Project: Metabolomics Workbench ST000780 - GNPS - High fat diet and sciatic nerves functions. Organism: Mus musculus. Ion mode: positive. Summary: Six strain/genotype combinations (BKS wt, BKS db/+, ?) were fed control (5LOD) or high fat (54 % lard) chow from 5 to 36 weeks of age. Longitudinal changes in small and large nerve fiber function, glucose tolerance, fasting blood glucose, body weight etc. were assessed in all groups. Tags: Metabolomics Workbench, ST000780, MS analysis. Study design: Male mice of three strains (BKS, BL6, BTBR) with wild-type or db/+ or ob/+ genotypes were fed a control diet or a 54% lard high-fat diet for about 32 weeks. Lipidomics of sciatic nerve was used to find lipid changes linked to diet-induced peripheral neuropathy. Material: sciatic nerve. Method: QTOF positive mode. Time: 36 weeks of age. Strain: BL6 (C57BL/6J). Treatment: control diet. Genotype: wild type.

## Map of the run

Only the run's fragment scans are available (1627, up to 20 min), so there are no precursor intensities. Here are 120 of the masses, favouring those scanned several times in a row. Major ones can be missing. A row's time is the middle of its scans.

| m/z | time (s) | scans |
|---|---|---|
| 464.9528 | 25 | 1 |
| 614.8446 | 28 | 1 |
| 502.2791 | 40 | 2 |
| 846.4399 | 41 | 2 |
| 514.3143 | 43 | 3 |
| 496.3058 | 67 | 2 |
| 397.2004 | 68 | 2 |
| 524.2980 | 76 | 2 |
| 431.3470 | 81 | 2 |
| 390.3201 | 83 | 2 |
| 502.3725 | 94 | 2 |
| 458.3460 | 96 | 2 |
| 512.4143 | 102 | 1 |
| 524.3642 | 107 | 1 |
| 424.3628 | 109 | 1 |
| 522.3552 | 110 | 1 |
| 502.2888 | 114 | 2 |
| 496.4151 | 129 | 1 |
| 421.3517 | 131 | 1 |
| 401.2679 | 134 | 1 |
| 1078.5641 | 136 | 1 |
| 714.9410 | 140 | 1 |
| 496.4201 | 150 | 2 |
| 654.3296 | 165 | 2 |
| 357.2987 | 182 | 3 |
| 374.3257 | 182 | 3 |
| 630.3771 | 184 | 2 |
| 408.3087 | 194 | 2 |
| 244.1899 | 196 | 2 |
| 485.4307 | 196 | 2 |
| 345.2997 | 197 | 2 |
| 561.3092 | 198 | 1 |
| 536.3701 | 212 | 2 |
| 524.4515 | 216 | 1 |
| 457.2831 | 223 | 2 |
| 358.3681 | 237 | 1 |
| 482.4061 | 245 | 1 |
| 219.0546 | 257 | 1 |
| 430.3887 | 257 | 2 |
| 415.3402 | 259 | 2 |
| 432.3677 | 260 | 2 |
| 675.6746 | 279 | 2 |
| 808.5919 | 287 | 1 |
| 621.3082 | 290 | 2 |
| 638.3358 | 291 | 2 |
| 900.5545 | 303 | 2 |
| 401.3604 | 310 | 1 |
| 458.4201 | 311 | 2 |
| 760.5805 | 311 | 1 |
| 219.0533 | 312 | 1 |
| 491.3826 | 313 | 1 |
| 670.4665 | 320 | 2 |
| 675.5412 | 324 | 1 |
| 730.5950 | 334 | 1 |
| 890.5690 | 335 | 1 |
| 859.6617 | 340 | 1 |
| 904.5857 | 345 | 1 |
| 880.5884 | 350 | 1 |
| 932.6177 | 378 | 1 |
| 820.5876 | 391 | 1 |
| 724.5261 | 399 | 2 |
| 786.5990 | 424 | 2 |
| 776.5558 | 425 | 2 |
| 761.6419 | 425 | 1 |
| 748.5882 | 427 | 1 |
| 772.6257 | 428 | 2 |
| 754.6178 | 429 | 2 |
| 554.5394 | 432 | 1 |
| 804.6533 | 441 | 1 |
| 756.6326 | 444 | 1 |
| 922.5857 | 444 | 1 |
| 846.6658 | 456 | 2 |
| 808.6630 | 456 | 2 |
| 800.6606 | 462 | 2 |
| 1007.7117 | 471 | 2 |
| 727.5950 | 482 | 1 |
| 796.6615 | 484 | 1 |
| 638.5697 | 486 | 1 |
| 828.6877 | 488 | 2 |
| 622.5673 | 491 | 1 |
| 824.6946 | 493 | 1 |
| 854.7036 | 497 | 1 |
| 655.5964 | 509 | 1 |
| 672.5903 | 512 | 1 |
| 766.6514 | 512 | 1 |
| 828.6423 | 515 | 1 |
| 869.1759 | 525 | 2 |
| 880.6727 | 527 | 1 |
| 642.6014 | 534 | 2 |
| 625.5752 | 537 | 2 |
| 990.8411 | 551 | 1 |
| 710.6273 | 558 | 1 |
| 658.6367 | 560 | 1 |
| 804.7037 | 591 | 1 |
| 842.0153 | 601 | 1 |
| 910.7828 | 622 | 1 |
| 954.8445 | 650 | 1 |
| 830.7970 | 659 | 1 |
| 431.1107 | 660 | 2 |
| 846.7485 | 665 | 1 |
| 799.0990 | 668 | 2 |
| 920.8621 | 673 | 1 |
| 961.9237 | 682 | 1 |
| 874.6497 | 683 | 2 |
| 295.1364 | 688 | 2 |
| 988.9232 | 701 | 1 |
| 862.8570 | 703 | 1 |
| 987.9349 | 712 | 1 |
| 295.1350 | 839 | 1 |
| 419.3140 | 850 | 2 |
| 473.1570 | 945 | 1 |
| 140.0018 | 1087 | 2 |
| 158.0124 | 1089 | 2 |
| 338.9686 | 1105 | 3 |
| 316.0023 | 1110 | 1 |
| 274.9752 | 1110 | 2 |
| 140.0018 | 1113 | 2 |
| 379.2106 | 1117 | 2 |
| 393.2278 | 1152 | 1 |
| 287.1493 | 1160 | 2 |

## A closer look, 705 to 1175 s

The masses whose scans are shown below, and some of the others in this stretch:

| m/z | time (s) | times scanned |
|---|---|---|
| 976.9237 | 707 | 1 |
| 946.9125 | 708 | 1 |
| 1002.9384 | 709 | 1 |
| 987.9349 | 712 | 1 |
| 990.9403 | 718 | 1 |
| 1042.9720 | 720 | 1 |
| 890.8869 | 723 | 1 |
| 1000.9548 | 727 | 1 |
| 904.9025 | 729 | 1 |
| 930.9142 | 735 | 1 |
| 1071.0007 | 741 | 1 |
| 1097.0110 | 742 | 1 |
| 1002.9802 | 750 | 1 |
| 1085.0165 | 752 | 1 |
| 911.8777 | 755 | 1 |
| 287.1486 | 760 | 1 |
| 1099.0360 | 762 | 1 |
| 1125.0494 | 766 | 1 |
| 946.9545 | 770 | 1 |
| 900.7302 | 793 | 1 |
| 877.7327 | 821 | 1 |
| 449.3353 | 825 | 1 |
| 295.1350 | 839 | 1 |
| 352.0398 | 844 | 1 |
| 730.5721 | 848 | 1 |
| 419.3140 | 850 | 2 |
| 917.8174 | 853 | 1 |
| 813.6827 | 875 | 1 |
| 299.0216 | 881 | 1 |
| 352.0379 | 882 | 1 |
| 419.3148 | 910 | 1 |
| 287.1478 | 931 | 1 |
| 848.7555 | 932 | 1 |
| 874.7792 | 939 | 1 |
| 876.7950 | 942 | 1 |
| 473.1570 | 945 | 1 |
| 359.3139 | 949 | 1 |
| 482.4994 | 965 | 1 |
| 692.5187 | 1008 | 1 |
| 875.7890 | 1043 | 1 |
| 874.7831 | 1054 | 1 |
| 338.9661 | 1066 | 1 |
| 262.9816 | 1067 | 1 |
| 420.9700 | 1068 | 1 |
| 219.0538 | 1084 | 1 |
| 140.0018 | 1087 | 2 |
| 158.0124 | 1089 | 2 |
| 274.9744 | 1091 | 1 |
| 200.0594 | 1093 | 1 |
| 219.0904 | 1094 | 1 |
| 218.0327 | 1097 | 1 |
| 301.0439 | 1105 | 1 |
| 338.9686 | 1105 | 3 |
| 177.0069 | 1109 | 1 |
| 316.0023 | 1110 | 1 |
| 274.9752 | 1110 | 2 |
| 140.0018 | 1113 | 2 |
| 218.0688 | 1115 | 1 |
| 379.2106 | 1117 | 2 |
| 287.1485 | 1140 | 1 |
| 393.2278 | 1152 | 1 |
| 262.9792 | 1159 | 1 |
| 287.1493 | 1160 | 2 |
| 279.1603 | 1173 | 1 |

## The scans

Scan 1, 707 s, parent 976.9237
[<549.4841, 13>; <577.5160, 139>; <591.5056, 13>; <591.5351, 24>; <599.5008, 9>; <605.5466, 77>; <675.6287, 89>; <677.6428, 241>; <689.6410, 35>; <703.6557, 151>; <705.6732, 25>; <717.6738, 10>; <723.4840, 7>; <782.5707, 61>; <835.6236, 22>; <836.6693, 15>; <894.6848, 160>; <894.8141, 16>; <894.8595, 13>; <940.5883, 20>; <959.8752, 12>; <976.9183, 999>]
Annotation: triacylglycerol; TG 59:1; C62H118O6; [M+NH4]+.
Peak assignments:
577.5160 C37H69O4+
591.5351 C38H71O4+
675.6287 C44H83O4+
677.6428 C44H85O4+
689.6410 C45H85O4+
705.6732 C46H89O4+
717.6738 C47H89O4+
894.8595 C60H112NO3+
976.9183 C62H122NO6+ (precursor)

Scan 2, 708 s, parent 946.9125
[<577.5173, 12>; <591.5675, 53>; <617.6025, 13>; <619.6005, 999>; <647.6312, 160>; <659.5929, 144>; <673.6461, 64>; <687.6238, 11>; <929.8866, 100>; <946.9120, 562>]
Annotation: C61H120NO5+; most likely C61H116O5 as [M+NH4]+. No structure assigned.
Peak assignments:
619.6005 C41H79O3+
647.6312 C43H83O3+
673.6461 C45H85O3+
929.8866 C61H117O5+ loss of NH3
946.9120 C61H120NO5+ (precursor)

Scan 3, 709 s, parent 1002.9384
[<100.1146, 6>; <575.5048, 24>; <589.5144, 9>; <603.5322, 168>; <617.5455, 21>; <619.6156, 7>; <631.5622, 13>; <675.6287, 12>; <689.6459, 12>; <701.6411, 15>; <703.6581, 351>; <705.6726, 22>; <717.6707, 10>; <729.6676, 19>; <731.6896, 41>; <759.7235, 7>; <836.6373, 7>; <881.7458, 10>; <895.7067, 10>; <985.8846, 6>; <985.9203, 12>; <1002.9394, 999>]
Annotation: Level 3: TG 61:2 | C64H120O6 | [M+NH4]+.
Peak assignments:
575.5048 C37H67O4+
603.5322 C39H71O4+
701.6411 C46H85O4+
703.6581 C46H87O4+
705.6726 C46H89O4+
731.6896 C48H91O4+
1002.9394 C64H124NO6+ (precursor)

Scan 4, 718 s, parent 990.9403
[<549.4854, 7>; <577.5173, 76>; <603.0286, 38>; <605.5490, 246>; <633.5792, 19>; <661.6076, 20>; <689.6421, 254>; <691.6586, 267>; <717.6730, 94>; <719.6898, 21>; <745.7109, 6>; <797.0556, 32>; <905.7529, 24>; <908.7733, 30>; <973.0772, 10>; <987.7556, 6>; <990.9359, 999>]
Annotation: triacylglycerol; TG 60:1; C63H120O6; [M+NH4]+. Only the total of carbons and double bonds is known.
Peak assignments:
577.5173 C37H69O4+
605.5490 C39H73O4+
633.5792 C41H77O4+
689.6421 C45H85O4+
691.6586 C45H87O4+
717.6730 C47H89O4+
719.6898 C47H91O4+
990.9359 C63H124NO6+ (precursor)

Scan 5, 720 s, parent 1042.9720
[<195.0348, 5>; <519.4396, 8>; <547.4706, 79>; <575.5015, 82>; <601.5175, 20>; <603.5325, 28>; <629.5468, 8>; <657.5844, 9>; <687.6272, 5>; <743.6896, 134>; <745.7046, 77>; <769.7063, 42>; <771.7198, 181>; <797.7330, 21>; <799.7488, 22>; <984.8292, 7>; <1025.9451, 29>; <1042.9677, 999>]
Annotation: Ion formula probably C67H128NO6+.
Peak assignments:
519.4396 C33H59O4+
575.5015 C37H67O4+
601.5175 C39H69O4+
603.5325 C39H71O4+
657.5844 C43H77O4+
743.6896 C49H91O4+
745.7046 C49H93O4+
769.7063 C51H93O4+
771.7198 C51H95O4+
797.7330 C52H95NO4+•
799.7488 C52H97NO4+•
1025.9451 C67H125O6+ loss of NH3
1042.9677 C67H128NO6+ (precursor)

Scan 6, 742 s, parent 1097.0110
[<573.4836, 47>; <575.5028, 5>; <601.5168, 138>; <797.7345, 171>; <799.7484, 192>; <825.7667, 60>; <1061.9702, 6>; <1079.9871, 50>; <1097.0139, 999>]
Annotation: The ion is C71H134NO6+.
Peak assignments:
797.7345 C53H97O4+
799.7484 C52H97NO4+•
825.7667 C55H101O4+
1097.0139 C71H134NO6+ (precursor)

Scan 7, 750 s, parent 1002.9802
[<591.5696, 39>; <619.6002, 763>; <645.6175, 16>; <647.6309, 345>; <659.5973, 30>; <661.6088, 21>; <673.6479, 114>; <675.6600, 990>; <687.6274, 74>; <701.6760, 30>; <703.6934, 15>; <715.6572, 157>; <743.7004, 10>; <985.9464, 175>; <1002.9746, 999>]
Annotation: The ion is C65H128NO5+.

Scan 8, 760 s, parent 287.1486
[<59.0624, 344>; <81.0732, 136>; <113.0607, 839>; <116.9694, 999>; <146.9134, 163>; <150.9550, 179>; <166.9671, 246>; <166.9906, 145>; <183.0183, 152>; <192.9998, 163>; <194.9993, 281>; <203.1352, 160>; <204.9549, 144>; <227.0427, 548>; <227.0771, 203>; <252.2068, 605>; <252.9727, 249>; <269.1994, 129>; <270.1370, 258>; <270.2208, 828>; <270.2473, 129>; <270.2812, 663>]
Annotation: By mass alone: 113.0607 C6H9O2+.

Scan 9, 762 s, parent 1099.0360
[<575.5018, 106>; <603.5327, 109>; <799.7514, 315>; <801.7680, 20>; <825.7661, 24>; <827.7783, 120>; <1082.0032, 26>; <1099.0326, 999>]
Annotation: The ion is C71H136NO6+. Likely class: Glycerolipids.
Peak assignments:
799.7514 C53H99O4+
801.7680 C53H101O4+
825.7661 C55H101O4+
827.7783 C54H101NO4+•
1099.0326 C71H136NO6+ (precursor)

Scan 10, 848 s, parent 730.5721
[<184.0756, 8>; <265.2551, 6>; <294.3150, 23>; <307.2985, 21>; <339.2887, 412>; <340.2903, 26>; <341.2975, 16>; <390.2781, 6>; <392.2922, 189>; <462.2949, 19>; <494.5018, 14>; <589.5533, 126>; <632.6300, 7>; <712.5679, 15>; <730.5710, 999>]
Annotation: C41H81NO7P+; most likely C41H80NO7P as [M+H]+. No structure assigned. Likely class: Glycerophospholipids.
Peak assignments:
294.3150 C20H40N+
307.2985 C21H39O+
339.2887 C21H39O3+
392.2922 C20H43NO4P+
589.5533 C39H73O3+
730.5710 C41H81NO7P+ (precursor)

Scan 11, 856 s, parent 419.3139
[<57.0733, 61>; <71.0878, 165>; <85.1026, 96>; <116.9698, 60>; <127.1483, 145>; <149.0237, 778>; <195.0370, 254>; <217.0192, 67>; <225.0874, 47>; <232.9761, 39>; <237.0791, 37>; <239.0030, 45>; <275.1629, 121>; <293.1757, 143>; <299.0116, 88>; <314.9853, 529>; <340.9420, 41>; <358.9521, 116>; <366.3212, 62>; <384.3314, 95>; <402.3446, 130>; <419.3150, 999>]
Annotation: Likely Diisononyl phthalate, CC(C)CCCCCCOC(=O)c1ccccc1C(=O)OCCCCCCC(C)C or a close isomer (C26H42O4, [M+H]+).

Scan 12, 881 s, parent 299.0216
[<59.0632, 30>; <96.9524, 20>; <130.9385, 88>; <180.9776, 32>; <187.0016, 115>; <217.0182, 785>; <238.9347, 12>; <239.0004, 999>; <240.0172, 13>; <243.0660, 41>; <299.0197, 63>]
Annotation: Candidate ion formulas, none certain: C12H11O7S+ 0.28.

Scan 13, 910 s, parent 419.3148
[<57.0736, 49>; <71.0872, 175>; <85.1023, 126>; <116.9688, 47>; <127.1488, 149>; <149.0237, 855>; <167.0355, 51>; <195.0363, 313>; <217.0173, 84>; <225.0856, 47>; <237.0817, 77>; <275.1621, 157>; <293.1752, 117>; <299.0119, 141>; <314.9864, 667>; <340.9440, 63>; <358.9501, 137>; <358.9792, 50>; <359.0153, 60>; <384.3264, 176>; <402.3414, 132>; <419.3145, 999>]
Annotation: Likely Diisononyl phthalate, CC(C)CCCCCCOC(=O)c1ccccc1C(=O)OCCCCCCC(C)C or a close isomer (C26H42O4, [M+H]+).

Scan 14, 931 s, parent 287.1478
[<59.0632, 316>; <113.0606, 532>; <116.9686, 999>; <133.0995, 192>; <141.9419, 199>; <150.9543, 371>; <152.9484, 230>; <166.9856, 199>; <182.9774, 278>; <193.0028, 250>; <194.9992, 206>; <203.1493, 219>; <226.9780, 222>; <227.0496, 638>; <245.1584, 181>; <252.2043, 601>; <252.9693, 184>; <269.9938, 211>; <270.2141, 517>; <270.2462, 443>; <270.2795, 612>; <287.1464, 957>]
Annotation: By mass alone: 113.0606 C6H9O2+.

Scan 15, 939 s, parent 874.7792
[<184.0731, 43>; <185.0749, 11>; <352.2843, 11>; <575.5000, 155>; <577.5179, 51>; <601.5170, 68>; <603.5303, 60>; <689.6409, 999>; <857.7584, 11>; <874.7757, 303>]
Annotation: C55H104NO6+; most likely C55H100O6 as [M+NH4]+. No structure assigned. Likely class: Glycerolipids.
Peak assignments:
577.5179 C37H69O4+
601.5170 C39H69O4+
689.6409 C45H85O4+

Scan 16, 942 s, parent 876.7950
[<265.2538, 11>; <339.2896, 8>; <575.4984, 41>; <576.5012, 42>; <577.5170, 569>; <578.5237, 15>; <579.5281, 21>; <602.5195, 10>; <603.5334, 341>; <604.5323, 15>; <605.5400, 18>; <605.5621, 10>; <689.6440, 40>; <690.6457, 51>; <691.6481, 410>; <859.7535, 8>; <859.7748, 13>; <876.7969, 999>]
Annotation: Formula only (level 4): ion C55H106NO6+; adduct uncertain.
Peak assignments:
576.5012 C36H66NO4+
577.5170 C37H69O4+
603.5334 C39H71O4+
689.6440 C45H85O4+
690.6457 C44H84NO4+
876.7969 C55H106NO6+ (precursor)

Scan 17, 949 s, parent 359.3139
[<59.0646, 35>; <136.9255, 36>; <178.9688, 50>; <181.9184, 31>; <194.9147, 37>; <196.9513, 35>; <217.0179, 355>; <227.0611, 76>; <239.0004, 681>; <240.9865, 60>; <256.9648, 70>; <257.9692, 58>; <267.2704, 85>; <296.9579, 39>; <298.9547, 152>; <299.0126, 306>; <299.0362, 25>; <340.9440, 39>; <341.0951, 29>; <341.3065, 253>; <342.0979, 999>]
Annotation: The ion is C21H43O4+.

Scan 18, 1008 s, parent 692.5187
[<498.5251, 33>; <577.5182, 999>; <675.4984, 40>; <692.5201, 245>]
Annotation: Ion formula probably C37H75NO8P+. Likely class: Glycerophospholipids.
Peak assignments:
675.4984 C37H72O8P+ loss of NH3
692.5201 C37H75NO8P+ (precursor)

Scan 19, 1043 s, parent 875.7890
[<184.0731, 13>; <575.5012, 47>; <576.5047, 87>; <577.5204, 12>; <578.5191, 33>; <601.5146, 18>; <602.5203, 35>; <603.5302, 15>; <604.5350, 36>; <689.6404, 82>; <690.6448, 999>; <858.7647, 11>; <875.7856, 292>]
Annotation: Ion formula probably C55H104NO6+. What was isolated is the M+1 isotope of that ion.

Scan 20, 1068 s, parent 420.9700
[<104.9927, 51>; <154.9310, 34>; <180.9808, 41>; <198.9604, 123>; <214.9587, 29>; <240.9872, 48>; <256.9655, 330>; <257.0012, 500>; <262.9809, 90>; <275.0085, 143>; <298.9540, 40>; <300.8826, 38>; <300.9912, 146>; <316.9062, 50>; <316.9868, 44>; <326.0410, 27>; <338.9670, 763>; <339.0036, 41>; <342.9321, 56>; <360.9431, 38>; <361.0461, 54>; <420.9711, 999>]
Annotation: Likely inorganic or metal-containing ion.

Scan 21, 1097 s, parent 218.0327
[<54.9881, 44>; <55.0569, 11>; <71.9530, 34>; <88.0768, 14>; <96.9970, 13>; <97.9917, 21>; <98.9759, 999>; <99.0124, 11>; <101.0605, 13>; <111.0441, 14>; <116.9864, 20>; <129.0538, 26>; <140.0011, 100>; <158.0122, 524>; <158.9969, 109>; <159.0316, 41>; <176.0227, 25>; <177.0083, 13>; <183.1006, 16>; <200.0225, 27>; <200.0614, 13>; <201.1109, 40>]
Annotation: Reads as calcium adduct ion (CaC6H12NO5+).

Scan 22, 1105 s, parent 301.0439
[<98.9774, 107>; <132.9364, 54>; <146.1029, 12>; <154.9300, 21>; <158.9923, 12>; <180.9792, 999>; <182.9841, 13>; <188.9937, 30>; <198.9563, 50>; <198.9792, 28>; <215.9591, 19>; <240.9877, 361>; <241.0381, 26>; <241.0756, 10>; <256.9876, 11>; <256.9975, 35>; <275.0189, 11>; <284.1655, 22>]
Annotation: Likely inorganic or metal-containing ion.

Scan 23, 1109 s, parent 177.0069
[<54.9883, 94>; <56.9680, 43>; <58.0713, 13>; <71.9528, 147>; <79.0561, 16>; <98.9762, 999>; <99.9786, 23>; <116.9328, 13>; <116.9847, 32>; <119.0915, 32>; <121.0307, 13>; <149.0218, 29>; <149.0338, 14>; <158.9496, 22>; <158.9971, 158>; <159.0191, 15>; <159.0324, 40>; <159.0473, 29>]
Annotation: Likely metal adduct ion.

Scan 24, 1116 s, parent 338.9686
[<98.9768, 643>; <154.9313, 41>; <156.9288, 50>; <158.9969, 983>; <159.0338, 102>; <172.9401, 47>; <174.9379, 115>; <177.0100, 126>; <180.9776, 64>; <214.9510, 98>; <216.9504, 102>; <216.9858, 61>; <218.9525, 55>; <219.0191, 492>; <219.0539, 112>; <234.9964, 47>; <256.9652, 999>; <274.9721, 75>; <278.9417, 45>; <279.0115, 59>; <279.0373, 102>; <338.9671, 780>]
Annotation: Likely inorganic or metal-containing ion.

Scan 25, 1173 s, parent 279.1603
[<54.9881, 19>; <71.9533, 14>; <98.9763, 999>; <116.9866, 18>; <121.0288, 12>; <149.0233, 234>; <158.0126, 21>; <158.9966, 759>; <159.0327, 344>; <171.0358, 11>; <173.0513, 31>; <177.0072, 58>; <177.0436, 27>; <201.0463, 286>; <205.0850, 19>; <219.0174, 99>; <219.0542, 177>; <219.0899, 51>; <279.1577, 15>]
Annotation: Reads as calcium adduct ion (CaC13H28O2Na+).

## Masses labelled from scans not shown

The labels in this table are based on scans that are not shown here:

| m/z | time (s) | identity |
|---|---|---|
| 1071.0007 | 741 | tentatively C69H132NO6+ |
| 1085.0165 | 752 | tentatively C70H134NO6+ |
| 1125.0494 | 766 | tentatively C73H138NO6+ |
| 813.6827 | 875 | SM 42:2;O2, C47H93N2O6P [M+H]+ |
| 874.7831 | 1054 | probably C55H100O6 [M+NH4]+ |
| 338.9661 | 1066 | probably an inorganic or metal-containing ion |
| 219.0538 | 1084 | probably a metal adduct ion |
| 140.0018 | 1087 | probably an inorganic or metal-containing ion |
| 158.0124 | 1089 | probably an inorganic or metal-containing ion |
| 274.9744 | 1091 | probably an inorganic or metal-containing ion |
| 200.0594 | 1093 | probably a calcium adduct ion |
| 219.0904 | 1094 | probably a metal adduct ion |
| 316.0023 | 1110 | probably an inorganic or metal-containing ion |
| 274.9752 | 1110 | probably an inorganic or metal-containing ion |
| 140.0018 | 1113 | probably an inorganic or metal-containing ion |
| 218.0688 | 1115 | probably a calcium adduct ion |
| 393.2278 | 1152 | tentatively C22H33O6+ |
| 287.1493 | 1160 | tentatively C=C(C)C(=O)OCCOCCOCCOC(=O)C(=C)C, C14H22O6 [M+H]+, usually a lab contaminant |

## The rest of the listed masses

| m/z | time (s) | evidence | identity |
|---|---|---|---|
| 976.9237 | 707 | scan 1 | TG 59:1, C62H118O6 [M+NH4]+ |
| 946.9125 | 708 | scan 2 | probably C61H116O5 [M+NH4]+ |
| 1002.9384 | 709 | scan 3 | TG 61:2, C64H120O6 [M+NH4]+ |
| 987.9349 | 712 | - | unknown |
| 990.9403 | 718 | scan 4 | TG 60:1, C63H120O6 [M+NH4]+ |
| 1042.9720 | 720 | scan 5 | tentatively C67H128NO6+ |
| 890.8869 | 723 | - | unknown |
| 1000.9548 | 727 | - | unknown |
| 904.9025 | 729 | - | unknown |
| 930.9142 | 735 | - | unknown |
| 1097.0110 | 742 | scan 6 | C71H134NO6+ |
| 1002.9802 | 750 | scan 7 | probably C65H128NO5+ |
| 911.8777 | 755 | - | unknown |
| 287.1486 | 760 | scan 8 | unknown |
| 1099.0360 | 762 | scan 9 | C71H136NO6+ |
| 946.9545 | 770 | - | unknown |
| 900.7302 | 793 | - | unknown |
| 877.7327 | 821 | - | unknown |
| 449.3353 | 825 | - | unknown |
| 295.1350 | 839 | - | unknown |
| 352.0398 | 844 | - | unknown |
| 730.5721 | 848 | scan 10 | probably C41H80NO7P [M+H]+ |
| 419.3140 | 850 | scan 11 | likely Diisononyl phthalate or an isomer, C26H42O4 [M+H]+, usually a lab contaminant |
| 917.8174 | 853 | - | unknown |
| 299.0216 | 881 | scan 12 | unknown |
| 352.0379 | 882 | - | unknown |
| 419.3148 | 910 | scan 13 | likely Diisononyl phthalate or an isomer, C26H42O4 [M+H]+, usually a lab contaminant |
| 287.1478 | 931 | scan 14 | unknown |
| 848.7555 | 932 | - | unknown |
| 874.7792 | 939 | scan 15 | probably C55H100O6 [M+NH4]+ |
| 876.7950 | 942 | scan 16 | C55H106NO6+ |
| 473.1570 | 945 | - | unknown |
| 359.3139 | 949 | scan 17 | probably C21H43O4+ |
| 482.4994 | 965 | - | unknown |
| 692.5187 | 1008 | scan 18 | tentatively C37H75NO8P+ |
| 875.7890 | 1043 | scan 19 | perhaps an isotope peak of C55H104NO6+ |
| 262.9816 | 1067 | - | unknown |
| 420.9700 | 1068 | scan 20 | probably an inorganic or metal-containing ion |
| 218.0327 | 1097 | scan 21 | probably a calcium adduct ion |
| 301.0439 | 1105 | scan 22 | probably an inorganic or metal-containing ion |
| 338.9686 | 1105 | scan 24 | probably an inorganic or metal-containing ion |
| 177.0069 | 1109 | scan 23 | probably a metal adduct ion |
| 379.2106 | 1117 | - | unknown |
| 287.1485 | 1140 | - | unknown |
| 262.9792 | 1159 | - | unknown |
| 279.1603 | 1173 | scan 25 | probably a calcium adduct ion |